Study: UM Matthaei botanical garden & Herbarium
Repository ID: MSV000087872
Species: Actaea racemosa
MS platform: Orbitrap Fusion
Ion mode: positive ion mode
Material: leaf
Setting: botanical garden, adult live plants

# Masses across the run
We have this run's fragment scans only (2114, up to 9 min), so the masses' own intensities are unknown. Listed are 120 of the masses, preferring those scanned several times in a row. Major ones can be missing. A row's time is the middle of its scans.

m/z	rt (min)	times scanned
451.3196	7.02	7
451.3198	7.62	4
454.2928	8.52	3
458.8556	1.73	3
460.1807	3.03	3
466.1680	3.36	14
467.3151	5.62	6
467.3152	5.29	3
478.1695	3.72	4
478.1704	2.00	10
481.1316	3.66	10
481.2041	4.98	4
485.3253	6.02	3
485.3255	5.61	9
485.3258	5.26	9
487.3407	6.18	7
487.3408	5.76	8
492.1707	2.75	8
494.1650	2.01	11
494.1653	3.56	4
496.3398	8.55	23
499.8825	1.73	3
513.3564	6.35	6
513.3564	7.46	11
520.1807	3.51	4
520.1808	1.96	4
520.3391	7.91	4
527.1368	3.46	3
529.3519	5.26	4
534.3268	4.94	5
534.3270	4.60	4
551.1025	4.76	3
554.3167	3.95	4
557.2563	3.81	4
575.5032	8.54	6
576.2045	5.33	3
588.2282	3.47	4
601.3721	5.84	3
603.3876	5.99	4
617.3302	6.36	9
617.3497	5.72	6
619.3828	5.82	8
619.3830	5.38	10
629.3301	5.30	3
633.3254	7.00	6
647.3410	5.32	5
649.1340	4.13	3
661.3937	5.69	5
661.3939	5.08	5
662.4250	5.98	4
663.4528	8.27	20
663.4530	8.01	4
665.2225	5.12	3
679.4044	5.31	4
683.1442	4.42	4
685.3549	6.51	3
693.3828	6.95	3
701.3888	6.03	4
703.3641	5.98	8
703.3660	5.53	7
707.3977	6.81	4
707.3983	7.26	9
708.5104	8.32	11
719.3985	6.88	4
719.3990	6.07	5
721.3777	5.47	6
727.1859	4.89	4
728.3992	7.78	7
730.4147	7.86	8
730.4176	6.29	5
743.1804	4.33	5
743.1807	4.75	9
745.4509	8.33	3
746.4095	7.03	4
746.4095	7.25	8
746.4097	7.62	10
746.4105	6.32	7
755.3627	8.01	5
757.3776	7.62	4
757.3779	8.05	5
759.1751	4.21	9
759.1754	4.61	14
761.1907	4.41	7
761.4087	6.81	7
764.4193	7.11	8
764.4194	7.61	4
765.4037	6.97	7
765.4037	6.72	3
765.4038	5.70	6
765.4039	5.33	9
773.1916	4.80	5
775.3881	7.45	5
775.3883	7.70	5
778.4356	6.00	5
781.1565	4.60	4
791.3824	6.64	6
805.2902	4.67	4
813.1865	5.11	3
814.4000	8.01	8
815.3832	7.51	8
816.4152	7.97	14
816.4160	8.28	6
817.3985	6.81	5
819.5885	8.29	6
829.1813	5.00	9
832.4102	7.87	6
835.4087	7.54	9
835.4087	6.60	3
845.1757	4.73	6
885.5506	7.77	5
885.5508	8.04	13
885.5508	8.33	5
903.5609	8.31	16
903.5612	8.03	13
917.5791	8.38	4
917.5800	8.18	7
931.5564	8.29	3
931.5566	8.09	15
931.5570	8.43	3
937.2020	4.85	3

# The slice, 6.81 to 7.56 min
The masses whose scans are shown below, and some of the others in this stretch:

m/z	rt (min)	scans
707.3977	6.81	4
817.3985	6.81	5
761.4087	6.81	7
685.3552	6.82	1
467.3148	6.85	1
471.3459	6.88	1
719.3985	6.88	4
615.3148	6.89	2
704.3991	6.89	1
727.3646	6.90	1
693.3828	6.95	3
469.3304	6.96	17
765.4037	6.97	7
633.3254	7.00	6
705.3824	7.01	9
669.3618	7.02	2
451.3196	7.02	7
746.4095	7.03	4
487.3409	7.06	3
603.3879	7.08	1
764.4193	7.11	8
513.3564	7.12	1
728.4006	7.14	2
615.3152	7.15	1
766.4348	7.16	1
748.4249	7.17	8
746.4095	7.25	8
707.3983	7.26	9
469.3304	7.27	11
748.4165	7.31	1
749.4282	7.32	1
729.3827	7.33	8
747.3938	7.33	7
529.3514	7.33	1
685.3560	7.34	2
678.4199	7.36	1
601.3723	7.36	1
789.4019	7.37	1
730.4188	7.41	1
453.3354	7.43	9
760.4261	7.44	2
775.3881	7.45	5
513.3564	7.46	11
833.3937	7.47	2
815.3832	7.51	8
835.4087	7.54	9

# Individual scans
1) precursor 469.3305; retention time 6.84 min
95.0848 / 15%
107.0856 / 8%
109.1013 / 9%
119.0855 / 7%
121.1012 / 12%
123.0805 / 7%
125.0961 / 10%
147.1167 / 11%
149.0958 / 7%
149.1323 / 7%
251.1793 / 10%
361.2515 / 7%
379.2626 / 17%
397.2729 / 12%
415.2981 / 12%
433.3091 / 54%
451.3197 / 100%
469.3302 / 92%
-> Composition C30H45O4+; not identified further. Class: Steroids and steroid derivatives.
Fragment ions: 95.0848 C7H11+; 107.0856 C8H11+; 109.1013 C8H13+; 119.0855 C9H11+; 123.0805 C8H11O+; 125.0961 C8H13O+; 147.1167 C11H15+; 149.0958 C10H13O+; 149.1323 C11H17+; 251.1793 C19H23+; 379.2626 C26H35O2+ loss of C4H10O2; 397.2729 C26H37O3+ loss of C4H8O; 415.2981 C30H39O+ loss of 3 H2O; 433.3091 C30H41O2+ loss of 2 H2O; 451.3197 C30H43O3+ loss of H2O; 469.3302 C30H45O4+ precursor

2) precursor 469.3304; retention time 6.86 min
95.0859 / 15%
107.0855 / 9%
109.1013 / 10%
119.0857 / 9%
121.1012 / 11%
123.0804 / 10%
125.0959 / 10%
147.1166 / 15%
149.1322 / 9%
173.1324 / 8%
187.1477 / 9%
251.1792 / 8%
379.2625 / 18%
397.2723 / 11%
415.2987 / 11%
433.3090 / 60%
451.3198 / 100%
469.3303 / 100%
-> Composition C30H45O4+; not identified further. Class: Steroids and steroid derivatives.
Fragment ions: 95.0859 C7H11+; 107.0855 C8H11+; 109.1013 C8H13+; 119.0857 C9H11+; 123.0804 C8H11O+; 125.0959 C8H13O+; 147.1166 C11H15+; 149.1322 C11H17+; 173.1324 C13H17+; 187.1477 C14H19+; 251.1792 C19H23+; 379.2625 C26H35O2+ loss of C4H10O2; 397.2723 C26H37O3+ loss of C4H8O; 415.2987 C30H39O+ loss of 3 H2O; 433.3090 C30H41O2+ loss of 2 H2O; 451.3198 C30H43O3+ loss of H2O; 469.3303 C30H45O4+ precursor

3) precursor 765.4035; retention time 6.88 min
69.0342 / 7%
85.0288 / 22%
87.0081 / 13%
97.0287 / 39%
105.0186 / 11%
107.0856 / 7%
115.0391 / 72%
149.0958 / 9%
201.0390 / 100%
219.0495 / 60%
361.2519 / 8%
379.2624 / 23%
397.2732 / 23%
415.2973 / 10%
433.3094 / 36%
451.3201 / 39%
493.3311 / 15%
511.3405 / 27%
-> [M+H]+ of C40H60O14; a weak lead is CC(=O)OC(C1CC(C)C2C(O)(O1)C(O)C1(C)C3=CCC4C(C)(C)C(OC5OCC(O)C(O)C5OC(=O)CC(=O)O)CCC45CC35CCC21C)C(C)(C)O or something close to it. Class: Steroids and steroid derivatives.
Fragment ions: 69.0342 C4H5O+; 85.0288 C4H5O2+; 87.0081 C3H3O3+; 97.0287 C5H5O2+; 105.0186 C3H5O4+; 107.0856 C8H11+; 115.0391 C5H7O3+; 149.0958 C10H13O+; 201.0390 C8H9O6+; 219.0495 C8H11O7+; 361.2519 C26H33O+; 379.2624 C26H35O2+; 397.2732 C26H37O3+; 433.3094 C30H41O2+; 451.3201 C30H43O3+; 493.3311 C32H45O4+; 511.3405 C32H47O5+

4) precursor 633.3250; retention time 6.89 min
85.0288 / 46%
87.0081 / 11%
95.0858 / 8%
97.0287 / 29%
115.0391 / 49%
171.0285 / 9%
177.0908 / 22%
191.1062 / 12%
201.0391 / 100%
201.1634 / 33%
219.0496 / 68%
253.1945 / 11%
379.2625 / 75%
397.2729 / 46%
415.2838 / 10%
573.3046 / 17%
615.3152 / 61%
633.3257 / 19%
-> Composition C34H49O11+; not identified further. Class: Steroids and steroid derivatives.
Fragment ions: 85.0288 C4H5O2+; 87.0081 C3H3O3+; 95.0858 C7H11+; 97.0287 C5H5O2+; 115.0391 C5H7O3+; 171.0285 C7H7O5+; 177.0908 C11H13O2+; 191.1062 C12H15O2+; 201.0391 C8H9O6+; 201.1634 C15H21+; 219.0496 C8H11O7+; 253.1945 C19H25+; 379.2625 C26H35O2+; 397.2729 C26H37O3+; 415.2838 C26H39O4+; 573.3046 C32H45O9+ loss of C2H4O2; 615.3152 C34H47O10+ loss of H2O; 633.3257 C34H49O11+ precursor

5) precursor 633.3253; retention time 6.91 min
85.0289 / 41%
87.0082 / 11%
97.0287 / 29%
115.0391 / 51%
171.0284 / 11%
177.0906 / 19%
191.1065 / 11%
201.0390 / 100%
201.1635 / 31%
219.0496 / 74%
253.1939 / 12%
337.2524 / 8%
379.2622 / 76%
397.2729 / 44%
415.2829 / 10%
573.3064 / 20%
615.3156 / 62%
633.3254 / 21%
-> Composition C34H49O11+; not identified further.
Fragment ions: 85.0289 C4H5O2+; 87.0082 C3H3O3+; 97.0287 C5H5O2+; 115.0391 C5H7O3+; 171.0284 C7H7O5+; 177.0906 C11H13O2+; 191.1065 C12H15O2+; 201.0390 C8H9O6+; 201.1635 C15H21+; 219.0496 C8H11O7+; 337.2524 C24H33O+; 379.2622 C26H35O2+; 397.2729 C26H37O3+; 415.2829 C26H39O4+; 573.3064 C32H45O9+ loss of C2H4O2; 615.3156 C34H47O10+ loss of H2O; 633.3254 C34H49O11+ precursor

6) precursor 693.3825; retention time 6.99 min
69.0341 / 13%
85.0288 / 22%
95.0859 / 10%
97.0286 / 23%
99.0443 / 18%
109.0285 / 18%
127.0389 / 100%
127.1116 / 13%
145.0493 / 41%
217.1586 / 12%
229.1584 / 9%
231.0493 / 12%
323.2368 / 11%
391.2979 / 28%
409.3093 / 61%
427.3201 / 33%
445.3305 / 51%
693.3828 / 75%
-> C37H57O12+; most likely C37H56O12 as [M+H]+. No structure assigned.
Fragment ions: 69.0341 C4H5O+; 85.0288 C4H5O2+; 95.0859 C7H11+; 97.0286 C5H5O2+; 99.0443 C5H7O2+; 109.0285 C6H5O2+; 127.0389 C6H7O3+; 127.1116 C8H15O+; 145.0493 C6H9O4+; 217.1586 C15H21O+; 229.1584 C16H21O+; 231.0493 C9H11O7+; 323.2368 C23H31O+; 391.2979 C28H39O+; 409.3093 C28H41O2+; 427.3201 C28H43O3+; 445.3305 C28H45O4+; 693.3828 C37H57O12+ precursor

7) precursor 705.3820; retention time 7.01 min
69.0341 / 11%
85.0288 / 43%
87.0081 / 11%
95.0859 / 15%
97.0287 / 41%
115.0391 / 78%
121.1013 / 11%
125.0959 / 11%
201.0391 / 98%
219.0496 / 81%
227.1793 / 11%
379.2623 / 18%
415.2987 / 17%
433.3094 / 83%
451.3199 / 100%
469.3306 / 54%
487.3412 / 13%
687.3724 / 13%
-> C38H57O12+; most likely C38H56O12 as [M+H]+. No structure assigned.
Fragment ions: 69.0341 C4H5O+; 85.0288 C4H5O2+; 87.0081 C3H3O3+; 95.0859 C7H11+; 97.0287 C5H5O2+; 115.0391 C5H7O3+; 125.0959 C8H13O+; 201.0391 C8H9O6+; 219.0496 C8H11O7+; 227.1793 C17H23+; 379.2623 C26H35O2+; 415.2987 C30H39O+; 433.3094 C30H41O2+; 451.3199 C30H43O3+; 469.3306 C30H45O4+; 487.3412 C30H47O5+; 687.3724 C38H55O11+ loss of H2O

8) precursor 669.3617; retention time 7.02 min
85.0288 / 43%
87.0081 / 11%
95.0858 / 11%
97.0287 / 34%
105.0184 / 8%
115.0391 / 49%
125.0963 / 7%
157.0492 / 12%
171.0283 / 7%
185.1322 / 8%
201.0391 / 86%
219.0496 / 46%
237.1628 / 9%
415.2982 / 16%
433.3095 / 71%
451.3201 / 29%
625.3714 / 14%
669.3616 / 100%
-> Tentative composition C38H53O10+. This ion alone may not settle the call.
Fragment ions: 85.0288 C4H5O2+; 87.0081 C3H3O3+; 95.0858 C7H11+; 97.0287 C5H5O2+; 105.0184 C3H5O4+; 115.0391 C5H7O3+; 125.0963 C8H13O+; 157.0492 C7H9O4+; 171.0283 C7H7O5+; 185.1322 C14H17+; 201.0391 C8H9O6+; 219.0496 C8H11O7+; 237.1628 C18H21+; 415.2982 C30H39O+; 433.3095 C30H41O2+; 451.3201 C30H43O3+; 625.3714 C37H53O8+ loss of CO2; 669.3616 C38H53O10+ precursor

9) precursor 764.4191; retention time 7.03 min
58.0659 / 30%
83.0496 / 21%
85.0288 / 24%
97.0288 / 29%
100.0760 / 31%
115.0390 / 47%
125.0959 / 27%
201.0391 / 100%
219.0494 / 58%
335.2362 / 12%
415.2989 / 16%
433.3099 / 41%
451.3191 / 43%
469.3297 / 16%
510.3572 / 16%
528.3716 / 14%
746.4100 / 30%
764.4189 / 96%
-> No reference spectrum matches. No confident formula. Precursor loses H2O to 746.4100. Small ions: 115.0390 C5H7O3+, 100.0760 C5H10NO+, 97.0288 C5H5O2+, 85.0288 C4H5O2+, 83.0496 C5H7O+, 58.0659 C3H8N+.

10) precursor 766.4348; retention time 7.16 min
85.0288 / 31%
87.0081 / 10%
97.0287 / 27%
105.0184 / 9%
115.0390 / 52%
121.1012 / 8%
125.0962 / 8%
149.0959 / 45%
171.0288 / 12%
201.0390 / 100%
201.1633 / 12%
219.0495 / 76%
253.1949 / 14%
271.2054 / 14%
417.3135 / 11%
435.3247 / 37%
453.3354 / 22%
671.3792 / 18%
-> C40H64NO13+; most likely C40H60O13 as [M+NH4]+. No structure assigned. A better scan would help confirm this.
Fragment ions: 85.0288 C4H5O2+; 87.0081 C3H3O3+; 97.0287 C5H5O2+; 105.0184 C3H5O4+; 115.0390 C5H7O3+; 125.0962 C8H13O+; 149.0959 C10H13O+; 171.0288 C7H7O5+; 201.0390 C8H9O6+; 201.1633 C15H21+; 219.0495 C8H11O7+; 253.1949 C19H25+; 271.2054 C19H27O+; 417.3135 C30H41O+; 435.3247 C30H43O2+; 453.3354 C30H45O3+; 671.3792 C38H55O10+

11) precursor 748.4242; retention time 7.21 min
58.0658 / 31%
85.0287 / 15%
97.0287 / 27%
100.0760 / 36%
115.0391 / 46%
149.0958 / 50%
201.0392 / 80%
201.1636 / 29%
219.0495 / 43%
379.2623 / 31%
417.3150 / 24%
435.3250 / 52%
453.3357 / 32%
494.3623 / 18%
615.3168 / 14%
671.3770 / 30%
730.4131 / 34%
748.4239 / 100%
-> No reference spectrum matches. Ranked ion formulas (unconfirmed): C33H67NO15P+ 0.45; C40H62NO12+ 0.28; C38H63NNaO12+ 0.14. Precursor loses H2O to 730.4131. Small ions: 115.0391 C5H7O3+, 100.0760 C5H10NO+, 97.0287 C5H5O2+, 85.0287 C4H5O2+, 58.0658 C3H8N+.

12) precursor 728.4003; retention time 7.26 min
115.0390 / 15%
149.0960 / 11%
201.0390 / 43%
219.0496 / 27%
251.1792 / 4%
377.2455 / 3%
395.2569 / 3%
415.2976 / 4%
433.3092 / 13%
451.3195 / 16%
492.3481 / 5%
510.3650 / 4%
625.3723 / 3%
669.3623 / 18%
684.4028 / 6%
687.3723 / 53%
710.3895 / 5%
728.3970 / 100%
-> Tentative composition C40H58NO11+. This ion alone may not settle the call.
Fragment ions: 115.0390 C5H7O3+; 149.0960 C10H13O+; 201.0390 C8H9O6+; 219.0496 C8H11O7+; 251.1792 C19H23+; 395.2569 C26H35O3+; 433.3092 C30H41O2+; 451.3195 C30H43O3+; 492.3481 C32H46NO3+; 625.3723 C37H53O8+; 669.3623 C38H53O10+ loss of C2H5NO; 687.3723 C38H55O11+ loss of C2H3N; 710.3895 C40H56NO10+ loss of H2O; 728.3970 C40H58NO11+ precursor

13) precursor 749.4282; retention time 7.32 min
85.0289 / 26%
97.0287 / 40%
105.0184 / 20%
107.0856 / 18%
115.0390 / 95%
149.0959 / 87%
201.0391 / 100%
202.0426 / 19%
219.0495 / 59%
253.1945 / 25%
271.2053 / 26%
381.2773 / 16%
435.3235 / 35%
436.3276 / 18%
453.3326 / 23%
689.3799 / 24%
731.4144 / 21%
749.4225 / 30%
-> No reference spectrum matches. Ranked ion formulas (unconfirmed): C45H57N4O6+ 0.09. Small ions: 115.0390 C5H7O3+, 107.0856 C8H11+, 105.0184 C3H5O4+, 97.0287 C5H5O2+, 85.0289 C4H5O2+.

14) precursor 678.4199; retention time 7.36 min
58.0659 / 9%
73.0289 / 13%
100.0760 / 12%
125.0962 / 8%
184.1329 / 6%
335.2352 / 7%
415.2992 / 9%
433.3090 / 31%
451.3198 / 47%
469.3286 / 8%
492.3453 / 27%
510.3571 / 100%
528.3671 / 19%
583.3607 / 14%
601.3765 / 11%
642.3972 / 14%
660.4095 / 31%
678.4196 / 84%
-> Tentative composition C37H60NO10+.
Fragment ions: 58.0659 C3H8N+; 73.0289 C3H5O2+; 100.0760 C5H10NO+; 125.0962 C8H13O+; 184.1329 C10H18NO2+; 451.3198 C30H43O3+; 492.3453 C29H48O6+•; 510.3571 C32H48NO4+; 528.3671 C32H50NO5+; 583.3607 C35H51O7+; 601.3765 C35H53O8+ loss of C2H7NO2; 660.4095 C37H58NO9+ loss of H2O; 678.4196 C37H60NO10+ precursor

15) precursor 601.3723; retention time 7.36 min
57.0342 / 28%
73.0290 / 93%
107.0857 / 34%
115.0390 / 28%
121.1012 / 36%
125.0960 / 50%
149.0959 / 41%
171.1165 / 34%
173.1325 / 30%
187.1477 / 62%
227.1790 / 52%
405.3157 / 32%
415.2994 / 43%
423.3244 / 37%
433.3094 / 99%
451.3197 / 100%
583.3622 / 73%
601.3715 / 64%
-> C35H53O8+; most likely C35H52O8 as [M+H]+. No structure assigned.
Fragment ions: 57.0342 C3H5O+; 73.0290 C3H5O2+; 107.0857 C8H11+; 115.0390 C5H7O3+; 125.0960 C8H13O+; 149.0959 C10H13O+; 171.1165 C13H15+; 173.1325 C13H17+; 187.1477 C14H19+; 227.1790 C17H23+; 405.3157 C29H41O+; 423.3244 C29H43O2+; 433.3094 C30H41O2+; 451.3197 C30H43O3+; 583.3622 C35H51O7+ loss of H2O; 601.3715 C35H53O8+ precursor

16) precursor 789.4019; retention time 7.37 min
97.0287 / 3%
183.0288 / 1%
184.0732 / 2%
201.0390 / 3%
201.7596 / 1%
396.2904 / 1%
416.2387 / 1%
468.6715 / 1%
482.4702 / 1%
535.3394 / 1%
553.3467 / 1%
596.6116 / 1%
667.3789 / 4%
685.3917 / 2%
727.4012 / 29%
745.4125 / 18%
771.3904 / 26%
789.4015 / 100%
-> Tentative composition C40H62NaO14+.
Fragment ions: 97.0287 C5H5O2+; 201.0390 C8H9O6+; 667.3789 C37H56NaO9+; 727.4012 C39H60NaO11+ loss of CH2O3; 745.4125 C39H62NaO12+ loss of CO2; 771.3904 C40H60NaO13+ loss of H2O; 789.4015 C40H62NaO14+ precursor

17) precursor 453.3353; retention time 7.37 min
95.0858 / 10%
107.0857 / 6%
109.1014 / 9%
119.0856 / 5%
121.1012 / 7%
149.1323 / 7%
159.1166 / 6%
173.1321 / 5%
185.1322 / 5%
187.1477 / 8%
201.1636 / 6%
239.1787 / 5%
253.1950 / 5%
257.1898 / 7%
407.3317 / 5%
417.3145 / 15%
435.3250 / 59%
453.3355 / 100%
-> Level 3: related to the [M+H]+ ion of Elemonic acid, CC(C)=CCCC(C(=O)O)C1CCC2(C)C3=C(CCC12C)C1(C)CCC(=O)C(C)(C)C1CC3, with -H2 (-2.0157 Da). Formula C30H44O3, [M+H]+. The scaffold is a hypothesis.
Fragment ions: 95.0858 C7H11+; 107.0857 C8H11+; 109.1014 C8H13+; 119.0856 C9H11+; 149.1323 C11H17+; 159.1166 C12H15+; 173.1321 C13H17+; 185.1322 C14H17+; 187.1477 C14H19+; 201.1636 C15H21+; 257.1898 C18H25O+; 407.3317 C29H43O+ loss of CH2O2; 417.3145 C30H41O+ loss of 2 H2O; 435.3250 C30H43O2+ loss of H2O; 453.3355 C30H45O3+ precursor

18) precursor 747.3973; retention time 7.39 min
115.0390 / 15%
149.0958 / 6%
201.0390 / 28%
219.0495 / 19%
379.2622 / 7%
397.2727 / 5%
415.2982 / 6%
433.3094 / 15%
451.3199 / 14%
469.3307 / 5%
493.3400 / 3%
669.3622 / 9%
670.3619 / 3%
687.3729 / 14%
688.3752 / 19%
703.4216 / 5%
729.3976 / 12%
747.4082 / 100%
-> C40H59O13+; most likely C40H58O13 as [M+H]+. No structure assigned. Class: Steroids and steroid derivatives.
Fragment ions: 115.0390 C5H7O3+; 149.0958 C10H13O+; 201.0390 C8H9O6+; 219.0495 C8H11O7+; 379.2622 C26H35O2+; 397.2727 C26H37O3+; 415.2982 C30H39O+; 433.3094 C30H41O2+; 451.3199 C30H43O3+; 469.3307 C30H45O4+; 493.3400 C25H49O9+; 669.3622 C38H53O10+ loss of C2H6O3; 687.3729 C38H55O11+ loss of C2H4O2

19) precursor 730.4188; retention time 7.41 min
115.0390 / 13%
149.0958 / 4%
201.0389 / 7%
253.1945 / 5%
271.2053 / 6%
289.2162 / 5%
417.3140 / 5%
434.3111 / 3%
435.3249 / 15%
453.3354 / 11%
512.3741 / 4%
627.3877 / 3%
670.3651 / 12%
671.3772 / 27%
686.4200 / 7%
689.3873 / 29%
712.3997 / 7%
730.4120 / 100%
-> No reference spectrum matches. No confident formula. Small ions: 115.0390 C5H7O3+.

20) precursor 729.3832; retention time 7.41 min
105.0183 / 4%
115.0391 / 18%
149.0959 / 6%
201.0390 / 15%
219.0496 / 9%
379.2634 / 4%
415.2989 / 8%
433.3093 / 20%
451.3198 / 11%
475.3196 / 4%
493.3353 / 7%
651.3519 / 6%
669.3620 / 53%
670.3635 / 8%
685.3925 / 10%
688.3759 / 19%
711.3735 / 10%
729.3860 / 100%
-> C38H58NaO12+; most likely C38H58O12 as [M+Na]+. No structure assigned.
Fragment ions: 105.0183 C3H5O4+; 115.0391 C5H7O3+; 149.0959 C10H13O+; 201.0390 C8H9O6+; 219.0496 C8H11O7+; 379.2634 C26H35O2+; 493.3353 C25H49O9+; 669.3620 C36H54NaO10+ loss of C2H4O2; 685.3925 C37H58NaO10+ loss of CO2; 711.3735 C38H56NaO11+ loss of H2O; 729.3860 C38H58NaO12+ precursor

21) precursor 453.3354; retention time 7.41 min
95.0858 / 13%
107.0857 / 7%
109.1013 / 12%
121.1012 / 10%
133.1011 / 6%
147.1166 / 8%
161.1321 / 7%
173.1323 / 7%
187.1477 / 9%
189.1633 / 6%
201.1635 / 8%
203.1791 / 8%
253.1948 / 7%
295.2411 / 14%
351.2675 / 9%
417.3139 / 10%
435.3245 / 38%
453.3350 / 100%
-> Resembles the [M+H]+ spectrum of Elemonic acid (CC(C)=CCCC(C(=O)O)C1CCC2(C)C3=C(CCC12C)C1(C)CCC(=O)C(C)(C)C1CC3, m/z 455.3520); the precursor differs by -H2. Likely C30H44O3, observed as [M+H]+. The formula is firmer than the structure.
Fragment ions: 95.0858 C7H11+; 107.0857 C8H11+; 109.1013 C8H13+; 133.1011 C10H13+; 147.1166 C11H15+; 161.1321 C12H17+; 173.1323 C13H17+; 187.1477 C14H19+; 189.1633 C14H21+; 201.1635 C15H21+; 203.1791 C15H23+; 295.2411 C22H31+; 417.3139 C30H41O+ loss of 2 H2O; 435.3245 C30H43O2+ loss of H2O; 453.3350 C30H45O3+ precursor

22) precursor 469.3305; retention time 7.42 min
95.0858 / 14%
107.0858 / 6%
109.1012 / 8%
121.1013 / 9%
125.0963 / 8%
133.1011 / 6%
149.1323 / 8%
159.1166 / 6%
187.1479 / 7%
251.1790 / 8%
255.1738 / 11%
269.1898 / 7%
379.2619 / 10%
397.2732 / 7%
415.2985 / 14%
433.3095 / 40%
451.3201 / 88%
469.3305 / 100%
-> Composition C30H45O4+; not identified further. Class: Steroids and steroid derivatives.
Fragment ions: 95.0858 C7H11+; 107.0858 C8H11+; 109.1012 C8H13+; 125.0963 C8H13O+; 133.1011 C10H13+; 149.1323 C11H17+; 159.1166 C12H15+; 187.1479 C14H19+; 251.1790 C19H23+; 255.1738 C18H23O+; 269.1898 C19H25O+; 379.2619 C26H35O2+ loss of C4H10O2; 397.2732 C26H37O3+ loss of C4H8O; 415.2985 C30H39O+ loss of 3 H2O; 433.3095 C30H41O2+ loss of 2 H2O; 451.3201 C30H43O3+ loss of H2O; 469.3305 C30H45O4+ precursor

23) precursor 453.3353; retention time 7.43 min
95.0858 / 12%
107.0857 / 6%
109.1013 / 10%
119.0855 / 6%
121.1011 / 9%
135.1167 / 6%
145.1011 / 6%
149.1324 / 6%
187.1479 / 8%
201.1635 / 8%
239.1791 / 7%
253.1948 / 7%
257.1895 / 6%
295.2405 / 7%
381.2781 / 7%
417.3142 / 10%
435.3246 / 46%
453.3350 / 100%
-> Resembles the [M+H]+ spectrum of Elemonic acid (CC(C)=CCCC(C(=O)O)C1CCC2(C)C3=C(CCC12C)C1(C)CCC(=O)C(C)(C)C1CC3, m/z 455.3520); the precursor differs by -H2. Likely C30H44O3, observed as [M+H]+. The scaffold is a hypothesis.
Fragment ions: 95.0858 C7H11+; 107.0857 C8H11+; 109.1013 C8H13+; 119.0855 C9H11+; 135.1167 C10H15+; 145.1011 C11H13+; 149.1324 C11H17+; 187.1479 C14H19+; 201.1635 C15H21+; 257.1895 C18H25O+; 417.3142 C30H41O+ loss of 2 H2O; 435.3246 C30H43O2+ loss of H2O; 453.3350 C30H45O3+ precursor

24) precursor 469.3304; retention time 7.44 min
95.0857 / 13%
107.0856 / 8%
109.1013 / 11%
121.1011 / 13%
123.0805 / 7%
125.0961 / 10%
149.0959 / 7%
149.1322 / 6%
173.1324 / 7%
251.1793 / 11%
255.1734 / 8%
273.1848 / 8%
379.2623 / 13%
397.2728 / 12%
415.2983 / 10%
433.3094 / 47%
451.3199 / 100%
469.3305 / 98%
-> Composition C30H45O4+; not identified further. Class: Steroids and steroid derivatives.
Fragment ions: 95.0857 C7H11+; 107.0856 C8H11+; 109.1013 C8H13+; 123.0805 C8H11O+; 125.0961 C8H13O+; 149.0959 C10H13O+; 149.1322 C11H17+; 173.1324 C13H17+; 251.1793 C19H23+; 255.1734 C18H23O+; 273.1848 C18H25O2+; 379.2623 C26H35O2+ loss of C4H10O2; 397.2728 C26H37O3+ loss of C4H8O; 415.2983 C30H39O+ loss of 3 H2O; 433.3094 C30H41O2+ loss of 2 H2O; 451.3199 C30H43O3+ loss of H2O; 469.3305 C30H45O4+ precursor

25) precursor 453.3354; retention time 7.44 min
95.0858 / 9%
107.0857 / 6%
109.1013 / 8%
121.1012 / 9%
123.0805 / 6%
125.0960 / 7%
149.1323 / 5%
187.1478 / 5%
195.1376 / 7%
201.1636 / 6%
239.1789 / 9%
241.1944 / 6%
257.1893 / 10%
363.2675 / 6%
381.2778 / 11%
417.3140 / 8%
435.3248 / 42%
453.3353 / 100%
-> Composition C30H45O3+; not identified further.
Fragment ions: 95.0858 C7H11+; 107.0857 C8H11+; 109.1013 C8H13+; 123.0805 C8H11O+; 125.0960 C8H13O+; 149.1323 C11H17+; 187.1478 C14H19+; 195.1376 C12H19O2+; 201.1636 C15H21+; 239.1789 C18H23+; 241.1944 C18H25+; 257.1893 C18H25O+; 363.2675 C26H35O+ loss of C4H10O2; 381.2778 C26H37O2+ loss of C4H8O; 417.3140 C30H41O+ loss of 2 H2O; 435.3248 C30H43O2+ loss of H2O; 453.3353 C30H45O3+ precursor

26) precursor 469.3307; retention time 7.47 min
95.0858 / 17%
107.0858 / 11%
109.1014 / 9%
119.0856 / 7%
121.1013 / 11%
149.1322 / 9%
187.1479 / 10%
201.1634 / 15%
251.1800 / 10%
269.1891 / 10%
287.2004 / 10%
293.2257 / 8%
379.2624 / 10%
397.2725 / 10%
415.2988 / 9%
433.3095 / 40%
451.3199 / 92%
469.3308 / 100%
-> Composition C30H45O4+; not identified further. Class: Steroids and steroid derivatives.
Fragment ions: 95.0858 C7H11+; 107.0858 C8H11+; 109.1014 C8H13+; 119.0856 C9H11+; 149.1322 C11H17+; 187.1479 C14H19+; 201.1634 C15H21+; 251.1800 C19H23+; 269.1891 C19H25O+; 287.2004 C19H27O2+; 293.2257 C22H29+; 379.2624 C26H35O2+ loss of C4H10O2; 397.2725 C26H37O3+ loss of C4H8O; 415.2988 C30H39O+ loss of 3 H2O; 433.3095 C30H41O2+ loss of 2 H2O; 451.3199 C30H43O3+ loss of H2O; 469.3308 C30H45O4+ precursor

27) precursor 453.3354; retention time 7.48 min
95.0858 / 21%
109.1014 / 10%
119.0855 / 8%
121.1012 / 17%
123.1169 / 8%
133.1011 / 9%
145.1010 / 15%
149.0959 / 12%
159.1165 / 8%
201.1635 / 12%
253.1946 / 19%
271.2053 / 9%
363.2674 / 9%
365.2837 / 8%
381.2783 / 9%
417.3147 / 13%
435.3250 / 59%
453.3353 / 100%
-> Composition C30H45O3+; not identified further.
Fragment ions: 95.0858 C7H11+; 109.1014 C8H13+; 119.0855 C9H11+; 123.1169 C9H15+; 133.1011 C10H13+; 145.1010 C11H13+; 149.0959 C10H13O+; 159.1165 C12H15+; 201.1635 C15H21+; 253.1946 C19H25+; 271.2053 C19H27O+; 363.2674 C26H35O+ loss of C4H10O2; 365.2837 C26H37O+ loss of C4H8O2; 381.2783 C26H37O2+ loss of C4H8O; 417.3147 C30H41O+ loss of 2 H2O; 435.3250 C30H43O2+ loss of H2O; 453.3353 C30H45O3+ precursor

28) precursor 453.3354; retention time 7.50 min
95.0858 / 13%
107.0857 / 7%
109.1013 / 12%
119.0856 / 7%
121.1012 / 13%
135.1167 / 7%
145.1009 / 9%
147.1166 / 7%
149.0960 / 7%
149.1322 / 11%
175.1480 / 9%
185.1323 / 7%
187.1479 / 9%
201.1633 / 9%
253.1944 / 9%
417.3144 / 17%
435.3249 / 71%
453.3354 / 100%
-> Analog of Elemonic acid (CC(C)=CCCC(C(=O)O)C1CCC2(C)C3=C(CCC12C)C1(C)CCC(=O)C(C)(C)C1CC3); mass difference -2.0157, -H2. That gives C30H44O3 ([M+H]+). The link is tentative.
Fragment ions: 95.0858 C7H11+; 107.0857 C8H11+; 109.1013 C8H13+; 119.0856 C9H11+; 135.1167 C10H15+; 145.1009 C11H13+; 147.1166 C11H15+; 149.1322 C11H17+; 175.1480 C13H19+; 185.1323 C14H17+; 187.1479 C14H19+; 201.1633 C15H21+; 417.3144 C30H41O+ loss of 2 H2O; 435.3249 C30H43O2+ loss of H2O; 453.3354 C30H45O3+ precursor

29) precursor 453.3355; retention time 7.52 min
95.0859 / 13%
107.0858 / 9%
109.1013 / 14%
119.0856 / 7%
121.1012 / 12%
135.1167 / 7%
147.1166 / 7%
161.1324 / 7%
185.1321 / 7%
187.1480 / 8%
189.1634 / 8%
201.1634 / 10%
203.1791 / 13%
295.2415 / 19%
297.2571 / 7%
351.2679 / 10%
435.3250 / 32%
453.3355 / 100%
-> Composition C30H45O3+; not identified further.
Fragment ions: 95.0859 C7H11+; 107.0858 C8H11+; 109.1013 C8H13+; 119.0856 C9H11+; 135.1167 C10H15+; 147.1166 C11H15+; 161.1324 C12H17+; 185.1321 C14H17+; 187.1480 C14H19+; 189.1634 C14H21+; 201.1634 C15H21+; 203.1791 C15H23+; 295.2415 C22H31+; 297.2571 C22H33+; 351.2679 C25H35O+; 435.3250 C30H43O2+ loss of H2O; 453.3355 C30H45O3+ precursor

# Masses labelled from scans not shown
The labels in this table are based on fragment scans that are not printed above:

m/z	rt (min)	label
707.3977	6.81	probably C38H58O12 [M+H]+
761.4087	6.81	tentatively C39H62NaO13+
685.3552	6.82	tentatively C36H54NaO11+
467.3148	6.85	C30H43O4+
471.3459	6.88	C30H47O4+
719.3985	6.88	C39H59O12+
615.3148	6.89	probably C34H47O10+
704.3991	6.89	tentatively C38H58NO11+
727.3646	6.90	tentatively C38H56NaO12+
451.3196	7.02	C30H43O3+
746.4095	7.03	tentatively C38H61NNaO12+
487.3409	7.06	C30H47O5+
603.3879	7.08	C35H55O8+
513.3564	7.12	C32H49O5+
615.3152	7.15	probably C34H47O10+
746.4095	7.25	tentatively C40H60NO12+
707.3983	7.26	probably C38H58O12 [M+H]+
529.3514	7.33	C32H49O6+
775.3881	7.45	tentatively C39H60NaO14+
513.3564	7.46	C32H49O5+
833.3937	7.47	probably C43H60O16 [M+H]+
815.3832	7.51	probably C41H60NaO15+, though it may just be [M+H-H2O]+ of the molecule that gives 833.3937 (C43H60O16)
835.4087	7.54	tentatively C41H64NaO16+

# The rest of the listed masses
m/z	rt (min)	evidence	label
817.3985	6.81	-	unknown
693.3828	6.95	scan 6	probably C37H56O12 [M+H]+
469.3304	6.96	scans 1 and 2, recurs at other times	C30H45O4+ (perhaps background, or a peak's tail)
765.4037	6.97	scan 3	tentatively CC(=O)OC(C1CC(C)C2C(O)(O1)C(O)C1(C)C3=CCC4C(C)(C)C(OC5OCC(O)C(O)C5OC(=O)CC(=O)O)CCC45CC35CCC21C)C(C)(C)O or an isomer, C40H60O14 [M+H]+
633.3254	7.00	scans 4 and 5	C34H49O11+
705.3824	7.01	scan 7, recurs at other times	probably C38H56O12 [M+H]+ (perhaps background, or a peak's tail)
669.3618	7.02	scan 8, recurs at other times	tentatively C38H53O10+ (perhaps background, or a peak's tail)
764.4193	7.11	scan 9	unknown
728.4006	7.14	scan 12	tentatively C40H58NO11+
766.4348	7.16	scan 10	probably C40H60O13 [M+NH4]+
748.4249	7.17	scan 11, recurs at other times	unknown (perhaps background, or a peak's tail)
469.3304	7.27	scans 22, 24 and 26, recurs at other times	C30H45O4+ (perhaps background, or a peak's tail)
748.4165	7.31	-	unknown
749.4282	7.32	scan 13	unknown
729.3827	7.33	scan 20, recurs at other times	probably C38H58O12 [M+Na]+ (perhaps background, or a peak's tail)
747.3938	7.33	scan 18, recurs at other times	probably C40H58O13 [M+H]+ (perhaps background, or a peak's tail)
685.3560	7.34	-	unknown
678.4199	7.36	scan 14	tentatively C37H60NO10+
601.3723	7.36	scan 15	probably C35H52O8 [M+H]+
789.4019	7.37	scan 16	tentatively C40H62NaO14+
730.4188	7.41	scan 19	unknown
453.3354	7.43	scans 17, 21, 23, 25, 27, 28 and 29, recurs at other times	probably C30H44O3 [M+H]+ (perhaps background, or a peak's tail)
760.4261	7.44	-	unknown